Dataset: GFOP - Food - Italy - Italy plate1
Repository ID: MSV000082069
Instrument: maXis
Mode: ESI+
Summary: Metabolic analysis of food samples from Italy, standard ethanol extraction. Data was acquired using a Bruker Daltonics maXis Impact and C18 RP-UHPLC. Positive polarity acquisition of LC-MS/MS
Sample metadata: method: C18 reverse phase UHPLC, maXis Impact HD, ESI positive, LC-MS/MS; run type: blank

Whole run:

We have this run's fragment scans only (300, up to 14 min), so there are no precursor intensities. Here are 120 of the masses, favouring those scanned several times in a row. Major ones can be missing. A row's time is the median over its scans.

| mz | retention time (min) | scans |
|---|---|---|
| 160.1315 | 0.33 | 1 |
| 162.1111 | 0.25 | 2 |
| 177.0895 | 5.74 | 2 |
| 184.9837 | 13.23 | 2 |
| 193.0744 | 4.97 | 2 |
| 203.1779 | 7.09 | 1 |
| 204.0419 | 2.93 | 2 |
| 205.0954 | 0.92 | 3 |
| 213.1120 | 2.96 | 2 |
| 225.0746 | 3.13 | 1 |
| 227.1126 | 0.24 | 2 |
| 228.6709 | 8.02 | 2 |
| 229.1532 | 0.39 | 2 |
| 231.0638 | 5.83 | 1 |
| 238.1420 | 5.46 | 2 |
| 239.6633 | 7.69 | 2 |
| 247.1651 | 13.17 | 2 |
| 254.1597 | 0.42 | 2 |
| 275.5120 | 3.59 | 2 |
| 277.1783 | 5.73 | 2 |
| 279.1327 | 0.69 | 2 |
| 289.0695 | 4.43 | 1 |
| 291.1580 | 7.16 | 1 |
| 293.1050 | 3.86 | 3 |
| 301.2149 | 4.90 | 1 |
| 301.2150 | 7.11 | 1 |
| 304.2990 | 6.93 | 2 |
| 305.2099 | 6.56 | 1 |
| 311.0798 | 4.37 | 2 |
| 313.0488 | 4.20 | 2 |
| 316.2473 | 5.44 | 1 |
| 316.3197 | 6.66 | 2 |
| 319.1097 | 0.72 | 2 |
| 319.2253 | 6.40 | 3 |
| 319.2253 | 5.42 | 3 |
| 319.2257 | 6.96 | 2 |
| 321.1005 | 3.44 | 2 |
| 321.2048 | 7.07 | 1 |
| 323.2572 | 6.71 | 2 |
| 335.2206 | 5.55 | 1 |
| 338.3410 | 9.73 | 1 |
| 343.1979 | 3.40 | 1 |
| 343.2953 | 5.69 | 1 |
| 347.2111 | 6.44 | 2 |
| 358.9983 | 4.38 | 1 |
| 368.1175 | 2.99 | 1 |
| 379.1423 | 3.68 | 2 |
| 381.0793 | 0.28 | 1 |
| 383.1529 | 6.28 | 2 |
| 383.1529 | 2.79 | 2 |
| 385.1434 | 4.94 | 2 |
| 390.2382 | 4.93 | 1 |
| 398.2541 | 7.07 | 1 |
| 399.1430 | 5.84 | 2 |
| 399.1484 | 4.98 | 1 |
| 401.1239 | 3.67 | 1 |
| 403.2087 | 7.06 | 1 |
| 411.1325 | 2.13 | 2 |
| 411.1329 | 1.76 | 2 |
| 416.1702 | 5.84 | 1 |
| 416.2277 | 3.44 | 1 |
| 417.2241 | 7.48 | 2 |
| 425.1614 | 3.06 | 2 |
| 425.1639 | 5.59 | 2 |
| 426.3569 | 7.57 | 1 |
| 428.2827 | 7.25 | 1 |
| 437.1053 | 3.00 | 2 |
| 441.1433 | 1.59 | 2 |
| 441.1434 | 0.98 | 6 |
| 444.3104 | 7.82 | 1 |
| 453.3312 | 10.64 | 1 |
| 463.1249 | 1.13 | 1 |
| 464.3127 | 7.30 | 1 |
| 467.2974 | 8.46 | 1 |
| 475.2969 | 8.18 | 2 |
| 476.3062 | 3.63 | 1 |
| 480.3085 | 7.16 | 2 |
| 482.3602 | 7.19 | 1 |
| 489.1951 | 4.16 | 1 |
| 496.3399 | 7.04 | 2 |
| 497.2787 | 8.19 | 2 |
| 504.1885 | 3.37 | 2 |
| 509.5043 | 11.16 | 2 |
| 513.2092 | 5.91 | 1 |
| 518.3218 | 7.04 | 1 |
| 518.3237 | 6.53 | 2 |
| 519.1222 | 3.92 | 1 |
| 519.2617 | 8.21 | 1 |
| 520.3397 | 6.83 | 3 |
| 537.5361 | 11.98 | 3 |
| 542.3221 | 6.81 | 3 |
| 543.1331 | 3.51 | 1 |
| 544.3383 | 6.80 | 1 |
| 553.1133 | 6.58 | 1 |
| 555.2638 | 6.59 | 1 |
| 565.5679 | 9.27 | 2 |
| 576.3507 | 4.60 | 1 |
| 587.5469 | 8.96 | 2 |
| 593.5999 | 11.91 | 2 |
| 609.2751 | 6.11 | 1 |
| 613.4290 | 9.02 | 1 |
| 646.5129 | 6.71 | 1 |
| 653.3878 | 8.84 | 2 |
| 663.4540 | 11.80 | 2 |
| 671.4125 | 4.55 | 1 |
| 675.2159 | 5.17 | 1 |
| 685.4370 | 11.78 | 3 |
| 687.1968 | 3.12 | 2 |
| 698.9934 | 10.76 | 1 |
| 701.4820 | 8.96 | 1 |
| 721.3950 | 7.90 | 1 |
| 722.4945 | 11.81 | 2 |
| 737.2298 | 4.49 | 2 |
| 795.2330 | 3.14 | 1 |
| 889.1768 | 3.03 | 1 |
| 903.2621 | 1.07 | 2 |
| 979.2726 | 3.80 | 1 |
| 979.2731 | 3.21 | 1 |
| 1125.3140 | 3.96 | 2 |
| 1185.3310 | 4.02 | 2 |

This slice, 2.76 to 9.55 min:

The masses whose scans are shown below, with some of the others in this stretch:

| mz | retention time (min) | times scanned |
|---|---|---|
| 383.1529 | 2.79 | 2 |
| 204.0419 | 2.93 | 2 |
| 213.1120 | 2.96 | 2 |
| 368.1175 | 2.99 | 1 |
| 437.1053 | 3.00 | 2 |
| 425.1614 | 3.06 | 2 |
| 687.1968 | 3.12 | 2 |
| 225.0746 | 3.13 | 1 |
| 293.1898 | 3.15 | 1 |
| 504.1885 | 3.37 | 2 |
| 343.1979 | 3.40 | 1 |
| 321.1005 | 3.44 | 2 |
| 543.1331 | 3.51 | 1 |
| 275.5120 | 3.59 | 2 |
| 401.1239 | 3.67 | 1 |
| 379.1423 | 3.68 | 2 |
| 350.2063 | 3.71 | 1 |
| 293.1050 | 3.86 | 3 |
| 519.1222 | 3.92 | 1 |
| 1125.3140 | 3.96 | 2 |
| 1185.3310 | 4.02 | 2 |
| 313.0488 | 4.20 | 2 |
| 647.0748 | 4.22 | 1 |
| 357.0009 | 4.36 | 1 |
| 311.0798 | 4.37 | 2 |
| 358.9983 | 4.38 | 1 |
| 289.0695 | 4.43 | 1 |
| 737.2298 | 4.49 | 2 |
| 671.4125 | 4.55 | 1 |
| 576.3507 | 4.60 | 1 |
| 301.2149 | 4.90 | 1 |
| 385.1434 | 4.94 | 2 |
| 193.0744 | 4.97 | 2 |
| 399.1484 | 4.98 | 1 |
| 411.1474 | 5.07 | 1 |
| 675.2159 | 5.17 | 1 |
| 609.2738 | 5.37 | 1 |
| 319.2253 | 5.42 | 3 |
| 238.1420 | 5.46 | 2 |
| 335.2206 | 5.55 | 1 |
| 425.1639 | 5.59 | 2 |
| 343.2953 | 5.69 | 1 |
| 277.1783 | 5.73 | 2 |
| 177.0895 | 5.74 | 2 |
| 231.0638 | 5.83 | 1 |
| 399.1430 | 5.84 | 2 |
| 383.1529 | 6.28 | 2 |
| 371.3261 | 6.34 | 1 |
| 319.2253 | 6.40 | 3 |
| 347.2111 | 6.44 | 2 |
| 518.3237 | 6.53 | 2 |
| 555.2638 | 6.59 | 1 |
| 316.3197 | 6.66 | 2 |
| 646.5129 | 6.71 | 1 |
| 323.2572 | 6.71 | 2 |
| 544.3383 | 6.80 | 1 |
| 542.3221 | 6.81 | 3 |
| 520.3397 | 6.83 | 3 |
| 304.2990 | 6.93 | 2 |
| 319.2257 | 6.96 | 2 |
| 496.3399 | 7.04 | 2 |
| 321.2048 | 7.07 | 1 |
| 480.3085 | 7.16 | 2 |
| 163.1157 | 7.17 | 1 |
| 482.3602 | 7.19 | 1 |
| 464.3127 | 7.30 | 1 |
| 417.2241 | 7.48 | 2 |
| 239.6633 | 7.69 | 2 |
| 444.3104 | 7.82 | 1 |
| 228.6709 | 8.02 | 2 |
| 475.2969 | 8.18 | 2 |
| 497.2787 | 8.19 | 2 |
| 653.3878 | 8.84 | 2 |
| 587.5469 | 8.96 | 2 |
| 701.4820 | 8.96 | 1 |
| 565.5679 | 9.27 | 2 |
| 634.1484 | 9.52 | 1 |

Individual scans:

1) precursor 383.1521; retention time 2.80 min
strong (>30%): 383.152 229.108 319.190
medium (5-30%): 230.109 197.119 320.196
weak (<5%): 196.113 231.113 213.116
Ranked ion formulas (unconfirmed): C20H23N4O2S+, score 0.20.

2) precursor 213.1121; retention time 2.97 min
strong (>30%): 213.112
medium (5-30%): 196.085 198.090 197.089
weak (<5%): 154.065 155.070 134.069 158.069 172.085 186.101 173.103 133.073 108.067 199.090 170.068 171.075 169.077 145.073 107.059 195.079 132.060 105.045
Composition C12H13N4+; not identified further. A better scan would help confirm this.
Peak assignments: 107.059 = C6H7N2+ | 134.069 = C7H8N3+ | 145.073 = C9H9N2+ | 154.065 = C11H8N+ | 158.069 = C9H8N3+ | 172.085 = C10H10N3+ | 186.101 = C11H12N3+ | 196.085 = C12H10N3+ | 213.112 = C12H13N4+ precursor

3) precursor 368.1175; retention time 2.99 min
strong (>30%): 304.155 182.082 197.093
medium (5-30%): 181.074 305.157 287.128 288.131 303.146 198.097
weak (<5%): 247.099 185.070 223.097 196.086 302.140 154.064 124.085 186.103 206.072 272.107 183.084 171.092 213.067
No confident match or formula.

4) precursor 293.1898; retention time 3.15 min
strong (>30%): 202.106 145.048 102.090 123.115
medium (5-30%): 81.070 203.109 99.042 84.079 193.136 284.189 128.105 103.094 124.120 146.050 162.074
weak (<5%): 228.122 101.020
By mass alone: 84.079 C5H10N+, 81.070 C6H9+.

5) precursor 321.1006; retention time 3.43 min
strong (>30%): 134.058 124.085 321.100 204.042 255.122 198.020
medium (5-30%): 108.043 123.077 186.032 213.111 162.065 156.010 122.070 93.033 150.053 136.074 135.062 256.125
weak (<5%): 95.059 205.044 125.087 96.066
Putatively N4-Acetylsulfamethazine (C14H16N4O3S, [M+H]+): CC(=O)Nc1ccc(S(=O)(=O)Nc2nc(C)cc(C)n2)cc1. Belongs to Benzenoids / Benzene and substituted derivatives.
Peak assignments: 122.070 = C6H8N3+ (piece *Nc1nc(C)cc(C)n1) | 124.085 = C6H10N3+ (piece *Nc1nc(C)cc(C)n1) | 134.058 = C8H8NO+ (piece *c1ccc(NC(C)=O)cc1) | 136.074 = C8H10NO+ (piece *c1ccc(NC(C)=O)cc1) | 150.053 = C8H8NO2+ | 156.010 = C6H6NO2S+ | 162.065 = C8H8N3O+ | 186.032 = C6H8N3O2S+ (piece *S(=O)(=O)Nc1nc(C)cc(C)n1) | 198.020 = C8H8NO3S+ (piece *S(=O)(=O)c1ccc(NC(C)=O)cc1) | 204.042 = C6H10N3O3S+ | 213.111 = C12H13N4+ | 255.122 = C14H15N4O+ | 321.100 = C14H17N4O3S+ precursor

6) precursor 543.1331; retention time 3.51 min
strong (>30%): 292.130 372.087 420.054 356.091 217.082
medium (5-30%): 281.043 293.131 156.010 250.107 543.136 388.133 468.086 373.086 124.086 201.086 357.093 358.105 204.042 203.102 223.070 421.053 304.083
Ranked ion formulas (unconfirmed): C17H28N4O14P+, score 0.08.

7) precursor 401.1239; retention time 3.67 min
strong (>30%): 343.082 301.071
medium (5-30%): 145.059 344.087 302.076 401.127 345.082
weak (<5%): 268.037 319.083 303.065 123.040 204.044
Composition C17H22N4NaO4S+; not identified further. This ion alone may not settle the call.

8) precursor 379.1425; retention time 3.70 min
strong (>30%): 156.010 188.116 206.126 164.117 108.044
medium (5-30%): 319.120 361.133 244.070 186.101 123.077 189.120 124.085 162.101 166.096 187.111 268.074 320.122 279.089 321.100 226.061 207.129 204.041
C17H23N4O4S+; most likely C17H22N4O4S as [M+H]+. No structure assigned. Likely class: Benzene and substituted derivatives.
Peak assignments: 108.044 = C6H6NO+ | 124.085 = C6H10N3+ | 156.010 = C6H6NO2S+ | 162.101 = C9H12N3+ | 164.117 = C9H14N3+ | 166.096 = C8H12N3O+ | 186.101 = C11H12N3+ | 187.111 = C13H15O+ | 188.116 = C11H14N3+ | 206.126 = C11H16N3O+ | 279.089 = C12H15N4O2S+ | 319.120 = C15H19N4O2S+ | 321.100 = C14H17N4O3S+ | 361.133 = C17H21N4O3S+

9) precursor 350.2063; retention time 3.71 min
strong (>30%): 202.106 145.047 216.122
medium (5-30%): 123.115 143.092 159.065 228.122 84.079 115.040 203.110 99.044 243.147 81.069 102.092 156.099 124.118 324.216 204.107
By mass alone: 102.092 C5H12NO+, 84.079 C5H10N+. Ranked ion formulas (unconfirmed): C18H28N3O4+, score 0.31.

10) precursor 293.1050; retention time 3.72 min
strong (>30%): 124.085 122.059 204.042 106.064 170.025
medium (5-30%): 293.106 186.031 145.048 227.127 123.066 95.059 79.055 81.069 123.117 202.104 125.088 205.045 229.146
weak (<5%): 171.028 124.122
C13H17N4O2S+; most likely C13H16N4O2S as [M+H]+. No structure assigned. Likely class: Benzene and substituted derivatives.
Possible structures for C13H16N4O2S [M+H]+ (probability): CNc1ccc(S(=O)(=O)Nc2nc(C)cc(C)n2)cc1 (43%) | not listed (57%)
Peak assignments: 79.055 = C6H7+ | 81.069 = C6H9+ | 95.059 = C5H7N2+ | 106.064 = C7H8N+ | 122.059 = C7H8NO+ | 123.066 = C5H7N4+ | 123.117 = C9H15+ | 124.085 = C6H10N3+ | 145.048 = C7H5N4+ | 170.025 = C7H8NO2S+ | 186.031 = C6H8N3O2S+ | 227.127 = C13H15N4+ | 293.106 = C13H17N4O2S+ precursor

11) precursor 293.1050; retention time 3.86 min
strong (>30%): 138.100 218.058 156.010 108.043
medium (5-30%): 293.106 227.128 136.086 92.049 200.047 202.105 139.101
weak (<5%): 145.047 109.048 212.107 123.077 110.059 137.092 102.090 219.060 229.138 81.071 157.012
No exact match. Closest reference: Sulfametomidine, COc1cc(NS(=O)(=O)c2ccc(N)cc2)nc(C)n1 ([M+H]+ 295.0859), shifted by -1.9793 (+CH2 -O). That gives C13H16N4O2S ([M+H]+). The scaffold is a hypothesis.
Peak assignments: 92.049 = C6H6N+ | 108.043 = C6H6NO+ | 110.059 = C6H8NO+ | 136.086 = C7H10N3+ | 138.100 = C7H12N3+ | 156.010 = C6H6NO2S+ | 200.047 = C7H10N3O2S+ | 227.128 = C13H15N4+ | 293.106 = C13H17N4O2S+ precursor

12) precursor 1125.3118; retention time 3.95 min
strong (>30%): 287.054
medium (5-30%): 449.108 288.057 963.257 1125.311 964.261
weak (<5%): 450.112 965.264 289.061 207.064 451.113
Tentatively COc1cc(C=CC(=O)OCC2OC(OC3C(Oc4cc5c(OC6OC(CO)C(O)C(O)C6O)cc(O)cc5[o+]c4-c4ccc(O)c(O)c4)OC(COC(=O)C=Cc4ccc(O)cc4)C(O)C3O)C(O)C(O)C2O)cc(OC)c1O or a related isomer (C53H57O27, [M]+). Likely class: Flavonoids.
Peak assignments: 287.054 = C15H11O6+

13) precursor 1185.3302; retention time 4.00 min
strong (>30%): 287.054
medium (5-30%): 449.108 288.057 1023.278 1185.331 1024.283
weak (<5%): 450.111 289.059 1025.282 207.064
Tentatively COc1cc(C=CC(=O)OCC2OC(Oc3cc4c(OC5OC(CO)C(O)C(O)C5O)cc(O)cc4[o+]c3-c3ccc(O)c(O)c3)C(OC3OC(CO)C(O)C(O)C3OC(=O)C=Cc3cc(OC)c(O)c(OC)c3)C(O)C2O)cc(OC)c1O or a related isomer (C55H61O29, [M]+).
Peak assignments: 287.054 = C15H11O6+ | 1185.331 = C55H61O29+ precursor

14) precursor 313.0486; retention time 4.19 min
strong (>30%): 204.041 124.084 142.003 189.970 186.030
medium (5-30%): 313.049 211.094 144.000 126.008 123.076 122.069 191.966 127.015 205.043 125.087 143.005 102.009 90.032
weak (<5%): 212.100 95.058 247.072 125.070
[M+H]+ of C12H13ClN4O2S; best candidate, uncertain: Cc1cc(C)nc(NS(=O)(=O)c2ccc(N)c(Cl)c2)n1. Likely class: Benzene and substituted derivatives.
Possible structures for C12H13ClN4O2S [M+H]+ (probability): Cc1cc(C)nc(NS(=O)(=O)c2ccc(N)c(Cl)c2)n1 (65%) | Cc1cc(C)nc(NS(=O)(=O)c2ccc(N)cc2Cl)n1 (5%) | not listed (30%)
Peak assignments: 90.032 = C6H4N+ | 95.058 = C5H7N2+ | 122.069 = C6H8N3+ | 124.084 = C6H10N3+ | 126.008 = C6H5ClN+ | 189.970 = C6H5ClNO2S+ | 211.094 = C12H11N4+ | 313.049 = C12H14ClN4O2S+ precursor

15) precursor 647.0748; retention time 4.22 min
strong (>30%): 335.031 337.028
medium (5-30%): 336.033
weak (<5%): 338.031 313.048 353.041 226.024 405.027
Comes out with scan 14, and the two masses fit one molecule, C12H13ClN4O2S, as [M+H]+ there and [2M+Na]+ here. [2M+Na]+ of C12H13ClN4O2S; best candidate, uncertain: Cc1cc(C)nc(NS(=O)(=O)c2ccc(N)c(Cl)c2)n1. Likely class: Benzene and substituted derivatives. This ion alone may not settle the call.

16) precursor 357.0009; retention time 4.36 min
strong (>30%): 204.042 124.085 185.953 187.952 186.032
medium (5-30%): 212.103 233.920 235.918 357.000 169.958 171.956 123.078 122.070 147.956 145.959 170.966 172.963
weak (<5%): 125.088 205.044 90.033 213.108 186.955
[M+H]+ of C12H13BrN4O2S, probably Cc1cc(C)nc(NS(=O)(=O)c2ccc(N)c(Br)c2)n1. Likely class: Benzene and substituted derivatives.
Possible structures for C12H13BrN4O2S [M+H]+ (probability): Cc1cc(C)nc(NS(=O)(=O)c2ccc(N)c(Br)c2)n1 (72%) | not listed (28%)
Peak assignments: 90.033 = C6H4N+ | 122.070 = C6H8N3+ (piece *Nc1nc(C)cc(C)n1) | 124.085 = C6H10N3+ (piece *Nc1nc(C)cc(C)n1) | 145.959 = C4H5BrN+ | 169.958 = C6H5BrN+ (piece *c1ccc(N)c(Br)c1) | 185.953 = C6H5BrNO+ | 186.032 = C6H8N3O2S+ (piece *S(=O)(=O)Nc1nc(C)cc(C)n1) | 233.920 = C6H5BrNO2S+ (piece *S(=O)(=O)c1ccc(N)c(Br)c1) | 357.000 = C12H14BrN4O2S+ precursor

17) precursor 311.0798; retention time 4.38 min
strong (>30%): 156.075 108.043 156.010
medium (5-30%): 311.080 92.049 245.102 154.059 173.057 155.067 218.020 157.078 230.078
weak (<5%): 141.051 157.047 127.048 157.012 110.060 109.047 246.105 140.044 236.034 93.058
[M+H]+ of C12H14N4O4S, probably Sulfadimethoxine, COc1cc(NS(=O)(=O)c2ccc(N)cc2)nc(OC)n1. Likely class: Benzene and substituted derivatives.
Possible structures for C12H14N4O4S [M+H]+ (probability): Sulfadimethoxine, COc1cc(NS(=O)(=O)c2ccc(N)cc2)nc(OC)n1 (79%) | sulphamoprine, COc1cc(OC)nc(NS(=O)(=O)c2ccc(N)cc2)n1 (9%) | Sulfadoxine, COc1ncnc(NS(=O)(=O)c2ccc(N)cc2)c1OC (5%) | not listed (7%)
Peak assignments: 92.049 = C6H6N+ (piece *c1ccc(N)cc1) | 108.043 = C6H6NO+ | 154.059 = C6H8N3O2+ (piece *Nc1cc(OC)nc(OC)n1) | 156.010 = C6H6NO2S+ (piece *S(=O)(=O)c1ccc(N)cc1) | 156.075 = C6H10N3O2+ (piece *Nc1cc(OC)nc(OC)n1) | 218.020 = C6H8N3O4S+ (piece *S(=O)(=O)Nc1cc(OC)nc(OC)n1) | 245.102 = C12H13N4O2+ | 311.080 = C12H15N4O4S+ precursor

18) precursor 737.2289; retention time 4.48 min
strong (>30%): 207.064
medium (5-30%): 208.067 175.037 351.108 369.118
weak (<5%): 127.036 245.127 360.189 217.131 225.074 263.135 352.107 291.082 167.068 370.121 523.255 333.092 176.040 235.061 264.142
C34H41O18+; most likely C34H42O19 as [M+H-H2O]+. No structure assigned. Likely class: Cinnamic acids and derivatives.
Possible structures for C34H42O19 [M+H-H2O]+ (probability): 1,2-Disinapoylgentiobiose, COc1cc(C=CC(=O)OC2OC(COC3OC(CO)C(O)C(O)C3O)C(O)C(O)C2OC(=O)C=Cc2cc(OC)c(O)c(OC)c2)cc(OC)c1O (6%) | 3',6-Disinapoylsucrose, COc1cc(C=CC(=O)OCC2OC(OC3(CO)OC(CO)C(O)C3OC(=O)C=Cc3cc(OC)c(O)c(OC)c3)C(O)C(O)C2O)cc(OC)c1O (6%) | COc1cc(C=CC(=O)OCC2OC(CO)(OC3OC(CO)C(O)C(OC(=O)C=Cc4cc(OC)c(O)c(OC)c4)C3O)C(O)C2O)cc(OC)c1O (3%) | not listed (85%)
Peak assignments: 175.037 = C10H7O3+ | 207.064 = C11H11O4+ | 369.118 = C17H21O9+

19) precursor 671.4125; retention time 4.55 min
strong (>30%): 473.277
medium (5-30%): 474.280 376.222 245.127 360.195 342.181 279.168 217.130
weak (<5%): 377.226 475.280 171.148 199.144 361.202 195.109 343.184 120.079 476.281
Tentatively CC(C)CC(NC(=O)C(Cc1ccccc1)NC(=O)C1CCCN1C(=O)C1CCCN1C(=O)C(NC(=O)C(N)C(C)C)C(C)C)C(=O)O or a related isomer (C35H54N6O7, [M+H]+). Likely class: Polypeptides.
Peak assignments: 217.130 = C13H17N2O+

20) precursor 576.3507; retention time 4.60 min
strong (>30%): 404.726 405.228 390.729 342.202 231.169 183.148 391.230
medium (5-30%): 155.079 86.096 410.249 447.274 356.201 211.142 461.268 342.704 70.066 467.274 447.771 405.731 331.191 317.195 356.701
By mass alone: 86.096 C5H12N+, 70.066 C4H8N+. Commonly read as 86.096 (leucine or isoleucine immonium), though other structures fit.

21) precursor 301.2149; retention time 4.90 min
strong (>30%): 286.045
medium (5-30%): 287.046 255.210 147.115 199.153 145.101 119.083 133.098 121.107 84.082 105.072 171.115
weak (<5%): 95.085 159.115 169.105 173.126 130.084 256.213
Tentative composition C20H29O2+. Much of the strong signal is not assigned to this ion.

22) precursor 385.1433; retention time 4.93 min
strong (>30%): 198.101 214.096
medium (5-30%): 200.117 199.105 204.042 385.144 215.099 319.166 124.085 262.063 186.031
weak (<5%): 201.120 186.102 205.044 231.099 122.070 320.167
C18H21N6O2S+; most likely C18H20N6O2S as [M+H]+. No structure assigned. Likely class: Benzene and substituted derivatives.
Possible structures for C18H20N6O2S [M+H]+ (probability): Cc1cc(C)nc(Nc2ccc(S(=O)(=O)Nc3nc(C)cc(C)n3)cc2)n1 (in silico) (23%) | not listed (77%)
Peak assignments: 124.085 = C6H10N3+ | 200.117 = C12H14N3+ | 214.096 = C12H12N3O+ | 319.166 = C18H19N6+ | 385.144 = C18H21N6O2S+ precursor

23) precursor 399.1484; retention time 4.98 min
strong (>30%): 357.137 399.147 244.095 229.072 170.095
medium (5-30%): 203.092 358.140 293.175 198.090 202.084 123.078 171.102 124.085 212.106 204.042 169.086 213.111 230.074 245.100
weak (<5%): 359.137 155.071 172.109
C20H23N4O3S+; most likely C20H22N4O3S as [M+H]+. No structure assigned.
Possible structures for C20H22N4O3S [M+H]+ (probability): CC(=O)c1cc(C)n(-c2ccc(S(=O)(=O)Nc3nc(C)cc(C)n3)cc2)c1C (in silico) (17%) | not listed (83%)
Peak assignments: 124.085 = C6H10N3+ | 170.095 = C12H12N+ | 202.084 = C12H12NO2+ | 213.111 = C12H13N4+ | 293.175 = C18H21N4+ | 357.137 = C18H21N4O2S+ | 359.137 = C19H23N2O3S+ | 399.147 = C20H23N4O3S+ precursor

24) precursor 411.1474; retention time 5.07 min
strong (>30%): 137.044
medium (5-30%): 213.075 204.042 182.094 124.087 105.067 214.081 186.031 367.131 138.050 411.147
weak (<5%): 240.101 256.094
Ranked ion formulas (unconfirmed): C21H23N4O3S+, score 0.28.

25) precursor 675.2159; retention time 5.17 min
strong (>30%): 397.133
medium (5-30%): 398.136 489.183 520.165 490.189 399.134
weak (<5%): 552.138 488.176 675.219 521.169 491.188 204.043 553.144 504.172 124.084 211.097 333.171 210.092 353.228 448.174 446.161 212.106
Ranked ion formulas (unconfirmed): C23H39N4O19+, score 0.09.

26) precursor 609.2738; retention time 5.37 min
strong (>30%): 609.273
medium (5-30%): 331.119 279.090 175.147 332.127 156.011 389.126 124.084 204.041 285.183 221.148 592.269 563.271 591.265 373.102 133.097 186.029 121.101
By mass alone: 121.101 C9H13+. Ranked ion formulas (unconfirmed): C28H41N4O11+, score 0.28.

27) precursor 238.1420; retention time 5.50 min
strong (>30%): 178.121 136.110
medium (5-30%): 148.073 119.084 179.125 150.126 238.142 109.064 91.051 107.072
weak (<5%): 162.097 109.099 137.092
C13H20NO3+; most likely C13H19NO3 as [M+H]+. No structure assigned.
Peak assignments: 109.064 = C7H9O+ | 109.099 = C8H13+ | 119.084 = C9H11+ | 136.110 = C9H14N+ | 148.073 = C9H10NO+ | 150.126 = C10H16N+ | 178.121 = C11H16NO+ | 238.142 = C13H20NO3+ precursor

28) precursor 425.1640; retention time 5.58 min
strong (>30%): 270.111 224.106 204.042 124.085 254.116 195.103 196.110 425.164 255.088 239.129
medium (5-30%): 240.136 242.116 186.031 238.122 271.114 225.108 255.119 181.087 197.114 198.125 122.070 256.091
Ranked ion formulas (unconfirmed): C22H25N4O3S+, score 0.08.

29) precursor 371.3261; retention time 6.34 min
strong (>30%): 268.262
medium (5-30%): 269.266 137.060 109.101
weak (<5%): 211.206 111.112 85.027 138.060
Tentative composition C21H43N2O3+.
Peak assignments: 85.027 = C4H5O2+ | 109.101 = C8H13+ | 137.060 = C8H9O2+ | 211.206 = C14H27O+ | 268.262 = C17H34NO+

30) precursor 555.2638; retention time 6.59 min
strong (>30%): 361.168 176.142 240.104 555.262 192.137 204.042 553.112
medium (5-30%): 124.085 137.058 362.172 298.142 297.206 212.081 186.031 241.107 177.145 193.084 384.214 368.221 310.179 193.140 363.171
Unknown.

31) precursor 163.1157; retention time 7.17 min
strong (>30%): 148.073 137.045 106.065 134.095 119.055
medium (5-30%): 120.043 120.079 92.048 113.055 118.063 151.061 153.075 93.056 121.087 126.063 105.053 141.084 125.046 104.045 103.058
No annotation.

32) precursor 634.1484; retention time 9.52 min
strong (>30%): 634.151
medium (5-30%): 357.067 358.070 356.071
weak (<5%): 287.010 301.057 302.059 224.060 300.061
Ranked ion formulas (unconfirmed): C30H29NNaO13+, score 0.11.

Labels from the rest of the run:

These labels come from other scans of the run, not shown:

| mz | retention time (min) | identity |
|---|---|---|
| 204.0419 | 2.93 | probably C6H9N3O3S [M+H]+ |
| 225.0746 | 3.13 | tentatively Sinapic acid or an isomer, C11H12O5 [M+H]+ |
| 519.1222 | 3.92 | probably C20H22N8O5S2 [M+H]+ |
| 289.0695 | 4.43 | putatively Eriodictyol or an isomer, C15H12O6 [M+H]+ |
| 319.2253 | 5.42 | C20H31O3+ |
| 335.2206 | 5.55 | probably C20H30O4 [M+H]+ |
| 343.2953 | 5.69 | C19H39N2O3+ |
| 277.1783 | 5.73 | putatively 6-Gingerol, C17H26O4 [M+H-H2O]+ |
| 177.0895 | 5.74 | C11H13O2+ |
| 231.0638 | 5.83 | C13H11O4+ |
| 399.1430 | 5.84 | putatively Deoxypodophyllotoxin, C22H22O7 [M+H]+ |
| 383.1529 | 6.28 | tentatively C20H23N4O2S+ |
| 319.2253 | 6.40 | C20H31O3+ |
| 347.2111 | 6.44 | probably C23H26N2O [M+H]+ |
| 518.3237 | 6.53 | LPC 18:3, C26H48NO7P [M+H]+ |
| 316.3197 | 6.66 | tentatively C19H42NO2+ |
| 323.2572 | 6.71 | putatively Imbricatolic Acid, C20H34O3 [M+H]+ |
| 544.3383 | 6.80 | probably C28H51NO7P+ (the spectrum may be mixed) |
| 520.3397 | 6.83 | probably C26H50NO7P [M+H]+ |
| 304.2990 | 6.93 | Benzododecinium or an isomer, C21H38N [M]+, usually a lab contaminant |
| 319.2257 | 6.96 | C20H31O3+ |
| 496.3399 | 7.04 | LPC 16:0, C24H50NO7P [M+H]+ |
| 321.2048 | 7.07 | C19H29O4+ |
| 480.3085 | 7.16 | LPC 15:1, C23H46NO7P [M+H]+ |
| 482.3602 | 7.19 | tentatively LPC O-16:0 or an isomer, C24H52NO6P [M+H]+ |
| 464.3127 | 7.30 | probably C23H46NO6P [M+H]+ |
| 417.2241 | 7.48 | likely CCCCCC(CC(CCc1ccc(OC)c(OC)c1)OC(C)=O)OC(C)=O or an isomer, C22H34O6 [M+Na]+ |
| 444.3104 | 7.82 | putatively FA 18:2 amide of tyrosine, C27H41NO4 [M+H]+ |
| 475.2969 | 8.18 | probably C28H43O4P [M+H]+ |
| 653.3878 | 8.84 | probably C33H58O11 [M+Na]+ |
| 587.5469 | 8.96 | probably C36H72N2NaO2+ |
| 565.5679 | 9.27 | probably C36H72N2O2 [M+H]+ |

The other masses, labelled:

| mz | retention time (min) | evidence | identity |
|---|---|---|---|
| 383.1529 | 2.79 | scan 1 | no label |
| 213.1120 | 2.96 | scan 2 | probably C12H13N4+ |
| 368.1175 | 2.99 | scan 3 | no label |
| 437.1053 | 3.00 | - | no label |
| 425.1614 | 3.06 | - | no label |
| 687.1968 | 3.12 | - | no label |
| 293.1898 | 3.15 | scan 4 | no label |
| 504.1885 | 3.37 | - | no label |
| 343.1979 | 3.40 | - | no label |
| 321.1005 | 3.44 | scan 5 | putatively N4-Acetylsulfamethazine, C14H16N4O3S [M+H]+ |
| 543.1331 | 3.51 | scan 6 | no label |
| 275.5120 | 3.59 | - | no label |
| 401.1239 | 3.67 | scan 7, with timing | probably [M+Na]+ of the molecule that gives 379.1423 (C17H22N4O4S) |
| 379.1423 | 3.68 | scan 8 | probably C17H22N4O4S [M+H]+ |
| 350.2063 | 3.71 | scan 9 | no label |
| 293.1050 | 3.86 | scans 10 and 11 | probably C13H16N4O2S [M+H]+ |
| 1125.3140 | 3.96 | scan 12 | tentatively COc1cc(C=CC(=O)OCC2OC(OC3C(Oc4cc5c(OC6OC(CO)C(O)C(O)C6O)cc(O)cc5[o+]c4-c4ccc(O)c(O)c4)OC(COC(=O)C=Cc4ccc(O)cc4)C(O)C3O)C(O)C(O)C2O)cc(OC)c1O or an isomer, C53H57O27 [M]+ |
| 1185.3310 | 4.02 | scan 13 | tentatively COc1cc(C=CC(=O)OCC2OC(Oc3cc4c(OC5OC(CO)C(O)C(O)C5O)cc(O)cc4[o+]c3-c3ccc(O)c(O)c3)C(OC3OC(CO)C(O)C(O)C3OC(=O)C=Cc3cc(OC)c(O)c(OC)c3)C(O)C2O)cc(OC)c1O or an isomer, C55H61O29 [M]+ |
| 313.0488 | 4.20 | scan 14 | tentatively Cc1cc(C)nc(NS(=O)(=O)c2ccc(N)c(Cl)c2)n1, C12H13ClN4O2S [M+H]+, often an added standard |
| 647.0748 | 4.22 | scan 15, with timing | probably [2M+Na]+ of the molecule that gives 313.0488 (tentatively Cc1cc(C)nc(NS(=O)(=O)c2ccc(N)c(Cl)c2)n1), often an added standard |
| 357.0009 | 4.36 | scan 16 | likely Cc1cc(C)nc(NS(=O)(=O)c2ccc(N)c(Br)c2)n1, C12H13BrN4O2S [M+H]+ |
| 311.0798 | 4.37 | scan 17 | likely Sulfadimethoxine, C12H14N4O4S [M+H]+, often an added standard |
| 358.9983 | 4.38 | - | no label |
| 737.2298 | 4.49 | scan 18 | probably C34H42O19 [M+H-H2O]+ |
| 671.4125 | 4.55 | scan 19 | tentatively CC(C)CC(NC(=O)C(Cc1ccccc1)NC(=O)C1CCCN1C(=O)C1CCCN1C(=O)C(NC(=O)C(N)C(C)C)C(C)C)C(=O)O or an isomer, C35H54N6O7 [M+H]+ |
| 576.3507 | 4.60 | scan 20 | no label |
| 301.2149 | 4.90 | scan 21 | tentatively C20H29O2+ (the spectrum may be mixed) |
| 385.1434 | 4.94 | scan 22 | probably C18H20N6O2S [M+H]+ |
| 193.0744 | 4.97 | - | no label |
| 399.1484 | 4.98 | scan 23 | probably C20H22N4O3S [M+H]+ |
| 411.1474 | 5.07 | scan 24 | no label |
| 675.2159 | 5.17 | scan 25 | no label |
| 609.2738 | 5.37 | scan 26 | no label |
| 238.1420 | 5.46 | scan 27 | probably C13H19NO3 [M+H]+ |
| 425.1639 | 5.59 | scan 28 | no label |
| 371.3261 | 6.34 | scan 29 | tentatively C21H43N2O3+ |
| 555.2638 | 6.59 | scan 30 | no label |
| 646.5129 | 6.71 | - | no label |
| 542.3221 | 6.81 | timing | probably [M+Na]+ of the molecule that gives 520.3397 (C26H50NO7P) |
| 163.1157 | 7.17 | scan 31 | no label |
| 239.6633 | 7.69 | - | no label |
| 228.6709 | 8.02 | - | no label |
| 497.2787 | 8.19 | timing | probably [M+Na]+ of the molecule that gives 475.2969 (C28H43O4P) |
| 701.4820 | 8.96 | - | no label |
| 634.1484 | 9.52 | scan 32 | no label |

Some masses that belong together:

- At 3.68 min, 2 masses probably come from one molecule, C17H22N4O4S: 379.1423 [M+H]+ and 401.1239 [M+Na]+.
- At 4.20 min, 2 masses probably come from one molecule, tentatively Cc1cc(C)nc(NS(=O)(=O)c2ccc(N)c(Cl)c2)n1 (C12H13ClN4O2S), often an added standard: 313.0488 [M+H]+ and 647.0748 [2M+Na]+.
- At 6.83 min, 2 masses probably come from one molecule, C26H50NO7P: 520.3397 [M+H]+ and 542.3221 [M+Na]+.
- At 8.18 min, 2 masses probably come from one molecule, C28H43O4P: 475.2969 [M+H]+ and 497.2787 [M+Na]+.